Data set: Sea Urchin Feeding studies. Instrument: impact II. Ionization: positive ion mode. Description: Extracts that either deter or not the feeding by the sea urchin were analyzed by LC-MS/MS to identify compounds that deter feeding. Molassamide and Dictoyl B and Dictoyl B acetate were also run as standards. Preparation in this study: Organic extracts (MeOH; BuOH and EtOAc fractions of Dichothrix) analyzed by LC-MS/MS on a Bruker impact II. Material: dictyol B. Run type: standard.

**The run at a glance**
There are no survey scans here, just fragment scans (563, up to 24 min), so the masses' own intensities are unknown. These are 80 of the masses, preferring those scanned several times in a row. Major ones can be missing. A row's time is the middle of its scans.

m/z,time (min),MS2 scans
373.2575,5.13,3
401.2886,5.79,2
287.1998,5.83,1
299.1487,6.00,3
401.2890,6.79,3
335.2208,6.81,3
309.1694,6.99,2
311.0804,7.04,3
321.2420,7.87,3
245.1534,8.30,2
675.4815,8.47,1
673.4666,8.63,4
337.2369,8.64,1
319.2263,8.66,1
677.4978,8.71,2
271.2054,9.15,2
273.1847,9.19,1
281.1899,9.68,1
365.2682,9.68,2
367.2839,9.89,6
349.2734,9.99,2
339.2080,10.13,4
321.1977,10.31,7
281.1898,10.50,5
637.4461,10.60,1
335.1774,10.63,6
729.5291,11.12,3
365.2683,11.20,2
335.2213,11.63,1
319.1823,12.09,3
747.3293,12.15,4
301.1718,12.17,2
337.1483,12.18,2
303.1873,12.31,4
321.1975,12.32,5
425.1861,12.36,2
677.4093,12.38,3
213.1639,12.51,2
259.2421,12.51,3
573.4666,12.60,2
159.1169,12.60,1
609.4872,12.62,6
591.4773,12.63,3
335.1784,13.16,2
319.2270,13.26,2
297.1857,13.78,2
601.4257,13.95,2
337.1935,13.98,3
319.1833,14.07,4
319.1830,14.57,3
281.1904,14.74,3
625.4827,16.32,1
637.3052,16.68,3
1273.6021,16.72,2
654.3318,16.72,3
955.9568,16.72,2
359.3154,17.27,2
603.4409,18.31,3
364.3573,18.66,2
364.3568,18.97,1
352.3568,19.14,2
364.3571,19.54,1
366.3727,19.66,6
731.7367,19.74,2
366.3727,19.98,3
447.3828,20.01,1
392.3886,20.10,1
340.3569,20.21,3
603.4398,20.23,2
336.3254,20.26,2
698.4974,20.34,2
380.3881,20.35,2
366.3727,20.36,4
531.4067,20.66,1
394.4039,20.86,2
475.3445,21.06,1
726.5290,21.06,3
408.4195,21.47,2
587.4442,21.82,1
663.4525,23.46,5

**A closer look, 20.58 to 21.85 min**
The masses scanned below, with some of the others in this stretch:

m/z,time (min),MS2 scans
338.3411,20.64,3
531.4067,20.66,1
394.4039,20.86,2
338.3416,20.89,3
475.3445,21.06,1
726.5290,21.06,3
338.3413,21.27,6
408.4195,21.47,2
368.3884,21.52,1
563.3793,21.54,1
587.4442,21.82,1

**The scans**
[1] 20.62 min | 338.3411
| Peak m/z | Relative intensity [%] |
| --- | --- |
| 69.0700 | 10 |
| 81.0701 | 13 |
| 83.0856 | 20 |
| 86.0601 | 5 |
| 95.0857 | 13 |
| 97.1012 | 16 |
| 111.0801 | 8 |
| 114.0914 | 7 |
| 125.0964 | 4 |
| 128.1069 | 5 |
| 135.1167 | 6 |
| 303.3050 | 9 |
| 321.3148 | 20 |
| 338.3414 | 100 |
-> C22H43NO, [M+H]+: FA 22:1 amide or an isomer (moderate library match). The chain is known only by its carbons and double bonds.
Peak formulas, by exact mass: 69.0700 C5H9+; 81.0701 C6H9+; 83.0856 C6H11+; 86.0601 C4H8NO+; 95.0857 C7H11+; 97.1012 C7H13+; 111.0801 C7H11O+; 114.0914 C6H12NO+; 125.0964 C8H13O+; 128.1069 C7H14NO+; 135.1167 C10H15+; 303.3050 C22H39+; 321.3148 C22H41O+; 338.3414 C22H44NO+ precursor

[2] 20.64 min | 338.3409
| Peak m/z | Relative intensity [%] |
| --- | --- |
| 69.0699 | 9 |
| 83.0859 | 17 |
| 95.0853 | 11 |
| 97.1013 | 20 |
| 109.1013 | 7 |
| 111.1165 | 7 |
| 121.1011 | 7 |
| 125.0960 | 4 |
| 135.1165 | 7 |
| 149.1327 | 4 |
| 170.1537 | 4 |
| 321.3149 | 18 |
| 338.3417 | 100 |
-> Tentative: FA 22:1 amide (C22H43NO, [M+H]+). The chain is known only by its carbons and double bonds.
Peak formulas, by exact mass: 69.0699 C5H9+; 83.0859 C6H11+; 95.0853 C7H11+; 97.1013 C7H13+; 109.1013 C8H13+; 111.1165 C8H15+; 135.1165 C10H15+; 149.1327 C11H17+; 321.3149 C22H41O+; 338.3417 C22H44NO+ precursor

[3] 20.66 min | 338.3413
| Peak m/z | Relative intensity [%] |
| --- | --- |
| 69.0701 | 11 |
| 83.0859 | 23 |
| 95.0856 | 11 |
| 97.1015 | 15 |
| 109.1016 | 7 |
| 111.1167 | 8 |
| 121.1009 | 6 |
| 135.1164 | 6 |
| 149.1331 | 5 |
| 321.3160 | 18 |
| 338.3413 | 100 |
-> Level 3: C22H43NO | [M+H]+ | FA 22:1 amide or isomer.
Peak formulas, by exact mass: 69.0701 C5H9+; 83.0859 C6H11+; 95.0856 C7H11+; 97.1015 C7H13+; 109.1016 C8H13+; 111.1167 C8H15+; 135.1164 C10H15+; 149.1331 C11H17+; 321.3160 C22H41O+; 338.3413 C22H44NO+ precursor

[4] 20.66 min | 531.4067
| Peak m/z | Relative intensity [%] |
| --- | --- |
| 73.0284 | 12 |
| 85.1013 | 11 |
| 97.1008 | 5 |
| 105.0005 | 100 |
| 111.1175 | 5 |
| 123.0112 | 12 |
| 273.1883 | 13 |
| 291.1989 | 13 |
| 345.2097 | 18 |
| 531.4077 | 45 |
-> Ion C30H59O5S+, likely [M+H]+ of C30H58O5S; structure open. (p = 0.98).
Ranked candidates for C30H58O5S [M+H]+: 44% Didodecyl 3,3'-sulphinylbispropionate, CCCCCCCCCCCCOC(=O)CC[S+]([O-])CCC(=O)OCCCCCCCCCCCC; 4% CCCCCCCCCCCCOC(=O)CCSCCC(=O)OCCCCCCC(O)CCCCC; 3% CCCCCCCCCCCCOC(=O)CCSCC(O)C(=O)OCCCCCCCCCCCC; 3% CCCCCCCCCCCCOC(=O)CCSCCC(=O)OCCCCCCCCCCCCO (in silico); 46% other
Peak formulas, by exact mass: 73.0284 C3H5O2+; 85.1013 C6H13+; 97.1008 C7H13+; 105.0005 C3H5O2S+; 111.1175 C8H15+; 123.0112 C3H7O3S+; 273.1883 C15H29O2S+; 291.1989 C15H31O3S+; 345.2097 C18H33O4S+; 531.4077 C30H59O5S+ precursor

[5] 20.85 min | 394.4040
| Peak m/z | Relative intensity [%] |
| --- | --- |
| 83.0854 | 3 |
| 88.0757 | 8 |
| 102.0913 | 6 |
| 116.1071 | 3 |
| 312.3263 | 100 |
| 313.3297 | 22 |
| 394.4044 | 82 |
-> Ion C26H52NO+, likely [M+H]+ of C26H51NO; structure open. (p = 0.99).
Ranked candidates for C26H51NO [M+H]+: 16% CCCCCCCCCCCCCCCCCCCC(=O)NC1CCCCC1 (in silico); 84% other
Peak formulas, by exact mass: 88.0757 C4H10NO+; 102.0913 C5H12NO+; 312.3263 C20H42NO+; 394.4044 C26H52NO+ precursor

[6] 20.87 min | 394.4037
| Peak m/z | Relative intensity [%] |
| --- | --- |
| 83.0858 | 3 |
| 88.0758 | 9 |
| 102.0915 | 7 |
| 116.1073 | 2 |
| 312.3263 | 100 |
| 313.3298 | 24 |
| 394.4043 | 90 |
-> Ion C26H52NO+, likely [M+H]+ of C26H51NO; structure open. (p = 0.99).
Ranked candidates for C26H51NO [M+H]+: 16% CCCCCCCCCCCCCCCCCCCC(=O)NC1CCCCC1 (in silico); 84% other
Peak formulas, by exact mass: 88.0758 C4H10NO+; 102.0915 C5H12NO+; 312.3263 C20H42NO+; 394.4043 C26H52NO+ precursor

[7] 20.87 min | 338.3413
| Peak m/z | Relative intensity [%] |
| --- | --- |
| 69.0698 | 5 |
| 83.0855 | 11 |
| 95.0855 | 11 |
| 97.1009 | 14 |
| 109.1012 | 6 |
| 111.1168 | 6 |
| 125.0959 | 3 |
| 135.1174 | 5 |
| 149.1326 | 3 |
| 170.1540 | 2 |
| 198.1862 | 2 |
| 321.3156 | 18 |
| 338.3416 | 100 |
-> Level 3: C22H43NO | [M+H]+ | FA 22:1 amide or isomer. The chain is known only by its carbons and double bonds.
Peak formulas, by exact mass: 69.0698 C5H9+; 83.0855 C6H11+; 95.0855 C7H11+; 97.1009 C7H13+; 109.1012 C8H13+; 111.1168 C8H15+; 135.1174 C10H15+; 149.1326 C11H17+; 321.3156 C22H41O+; 338.3416 C22H44NO+ precursor

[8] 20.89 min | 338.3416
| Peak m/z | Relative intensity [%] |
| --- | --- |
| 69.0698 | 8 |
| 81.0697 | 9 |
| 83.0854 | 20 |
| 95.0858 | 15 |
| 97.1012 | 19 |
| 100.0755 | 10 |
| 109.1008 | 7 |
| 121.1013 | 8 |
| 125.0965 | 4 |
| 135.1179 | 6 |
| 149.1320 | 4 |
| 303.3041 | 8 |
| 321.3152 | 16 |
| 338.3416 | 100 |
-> Level 3: C22H43NO | [M+H]+ | FA 22:1 amide or isomer.
Peak formulas, by exact mass: 69.0698 C5H9+; 81.0697 C6H9+; 83.0854 C6H11+; 95.0858 C7H11+; 97.1012 C7H13+; 100.0755 C5H10NO+; 109.1008 C8H13+; 135.1179 C10H15+; 149.1320 C11H17+; 303.3041 C22H39+; 321.3152 C22H41O+; 338.3416 C22H44NO+ precursor

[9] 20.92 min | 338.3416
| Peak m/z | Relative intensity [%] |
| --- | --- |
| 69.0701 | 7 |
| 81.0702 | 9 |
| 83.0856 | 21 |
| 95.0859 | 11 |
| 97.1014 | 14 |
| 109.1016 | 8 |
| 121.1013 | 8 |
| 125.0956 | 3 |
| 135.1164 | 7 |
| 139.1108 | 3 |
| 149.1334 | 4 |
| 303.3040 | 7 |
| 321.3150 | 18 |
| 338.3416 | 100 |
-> Tentative: FA 22:1 amide (C22H43NO, [M+H]+). The chain is known only by its carbons and double bonds.
Peak formulas, by exact mass: 69.0701 C5H9+; 81.0702 C6H9+; 83.0856 C6H11+; 95.0859 C7H11+; 97.1014 C7H13+; 109.1016 C8H13+; 135.1164 C10H15+; 149.1334 C11H17+; 303.3040 C22H39+; 321.3150 C22H41O+; 338.3416 C22H44NO+ precursor

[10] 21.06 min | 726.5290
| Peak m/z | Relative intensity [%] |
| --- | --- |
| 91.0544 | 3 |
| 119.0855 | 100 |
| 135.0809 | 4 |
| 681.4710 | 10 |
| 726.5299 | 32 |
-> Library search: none. Candidate ion formulas, none certain: C44H72NO7+ 0.72. If right, neutral C44H71NO7, [M+H]+. If C44H72NO7+: peaks explained: 681.4710 C42H65O7+, 135.0809 C9H11O+, 119.0855 C9H11+. Mass differences fit C2H7N to 681.4710.

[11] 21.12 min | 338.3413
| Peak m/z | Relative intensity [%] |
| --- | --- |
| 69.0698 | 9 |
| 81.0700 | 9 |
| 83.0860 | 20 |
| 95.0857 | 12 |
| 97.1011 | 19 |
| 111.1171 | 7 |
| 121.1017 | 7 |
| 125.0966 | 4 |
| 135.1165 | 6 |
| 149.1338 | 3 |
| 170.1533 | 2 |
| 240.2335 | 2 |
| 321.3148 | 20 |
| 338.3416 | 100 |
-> C22H43NO, [M+H]+: FA 22:1 amide or an isomer (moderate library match).
Peak formulas, by exact mass: 69.0698 C5H9+; 81.0700 C6H9+; 83.0860 C6H11+; 95.0857 C7H11+; 97.1011 C7H13+; 111.1171 C8H15+; 125.0966 C8H13O+; 135.1165 C10H15+; 321.3148 C22H41O+; 338.3416 C22H44NO+ precursor

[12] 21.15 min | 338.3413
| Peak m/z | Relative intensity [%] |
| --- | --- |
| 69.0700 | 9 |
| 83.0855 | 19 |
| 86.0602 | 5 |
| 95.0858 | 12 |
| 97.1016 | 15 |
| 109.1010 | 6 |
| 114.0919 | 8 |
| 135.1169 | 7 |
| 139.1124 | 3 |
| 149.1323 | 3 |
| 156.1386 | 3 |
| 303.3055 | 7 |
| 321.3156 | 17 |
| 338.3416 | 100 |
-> Tentative: FA 22:1 amide (C22H43NO, [M+H]+).
Peak formulas, by exact mass: 69.0700 C5H9+; 83.0855 C6H11+; 95.0858 C7H11+; 97.1016 C7H13+; 109.1010 C8H13+; 114.0919 C6H12NO+; 135.1169 C10H15+; 149.1323 C11H17+; 303.3055 C22H39+; 321.3156 C22H41O+; 338.3416 C22H44NO+ precursor

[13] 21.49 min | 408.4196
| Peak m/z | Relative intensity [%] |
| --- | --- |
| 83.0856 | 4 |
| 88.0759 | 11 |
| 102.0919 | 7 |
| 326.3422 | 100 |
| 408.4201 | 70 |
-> Ion formula C27H54NO+; adduct and structure open. (p = 0.99).
Peak formulas, by exact mass: 83.0856 C6H11+; 88.0759 C4H10NO+; 102.0919 C5H12NO+; 326.3422 C21H44NO+; 408.4201 C27H54NO+ precursor

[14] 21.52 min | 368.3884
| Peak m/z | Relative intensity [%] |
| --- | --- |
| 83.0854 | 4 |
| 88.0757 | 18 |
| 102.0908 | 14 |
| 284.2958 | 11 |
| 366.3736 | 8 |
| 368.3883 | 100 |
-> [M+H]+ of C24H49NO; a weak lead is N-hexyloctadecanamide, CCCCCCCCCCCCCCCCCC(=O)NCCCCCC or something close to it. (p = 0.51).
Ranked candidates for C24H49NO [M+H]+: 33% N-hexyloctadecanamide, CCCCCCCCCCCCCCCCCC(=O)NCCCCCC; 8% N-(3,3-dimethylbutyl)octadecanamide, CCCCCCCCCCCCCCCCCC(=O)NCCC(C)(C)C; 8% 4-icosylmorpholine, CCCCCCCCCCCCCCCCCCCCN1CCOCC1; 51% other
Peak formulas, by exact mass: 83.0854 C6H11+; 88.0757 C4H10NO+; 102.0908 C5H12NO+; 284.2958 C18H38NO+; 368.3883 C24H50NO+ precursor

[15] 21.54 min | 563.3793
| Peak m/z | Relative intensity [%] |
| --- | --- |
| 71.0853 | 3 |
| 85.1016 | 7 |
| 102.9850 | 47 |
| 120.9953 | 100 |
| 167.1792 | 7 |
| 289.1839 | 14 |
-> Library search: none. Candidate ion formulas, none certain: C30H59O5S2+ 0.16. Fragments with one fitting formula: 167.1792 C12H23+, 85.1016 C6H13+.

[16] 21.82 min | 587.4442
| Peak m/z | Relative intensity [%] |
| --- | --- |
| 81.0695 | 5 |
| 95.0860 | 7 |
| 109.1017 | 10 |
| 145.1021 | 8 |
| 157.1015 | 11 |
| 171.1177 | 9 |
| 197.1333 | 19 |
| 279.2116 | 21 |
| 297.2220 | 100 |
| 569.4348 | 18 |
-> Tentative composition C40H59O3+. (p = 0.50).
Peak formulas, by exact mass: 81.0695 C6H9+; 95.0860 C7H11+; 109.1017 C8H13+; 279.2116 C21H27+; 297.2220 C21H29O+; 569.4348 C40H57O2+

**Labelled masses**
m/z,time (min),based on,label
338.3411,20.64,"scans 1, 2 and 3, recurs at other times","tentatively FA 22:1 amide or an isomer, C22H43NO [M+H]+, usually a lab contaminant (perhaps background, or a peak's tail)"
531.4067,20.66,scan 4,probably C30H58O5S [M+H]+
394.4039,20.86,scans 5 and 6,probably C26H51NO [M+H]+
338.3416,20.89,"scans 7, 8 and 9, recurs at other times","tentatively FA 22:1 amide or an isomer, C22H43NO [M+H]+, usually a lab contaminant (perhaps background, or a peak's tail)"
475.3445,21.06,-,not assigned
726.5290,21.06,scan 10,not assigned
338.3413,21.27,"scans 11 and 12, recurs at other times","tentatively FA 22:1 amide or an isomer, C22H43NO [M+H]+, usually a lab contaminant (perhaps background, or a peak's tail)"
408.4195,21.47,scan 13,C27H54NO+
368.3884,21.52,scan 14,"tentatively N-hexyloctadecanamide or an isomer, C24H49NO [M+H]+"
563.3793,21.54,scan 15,not assigned
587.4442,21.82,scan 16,tentatively C40H59O3+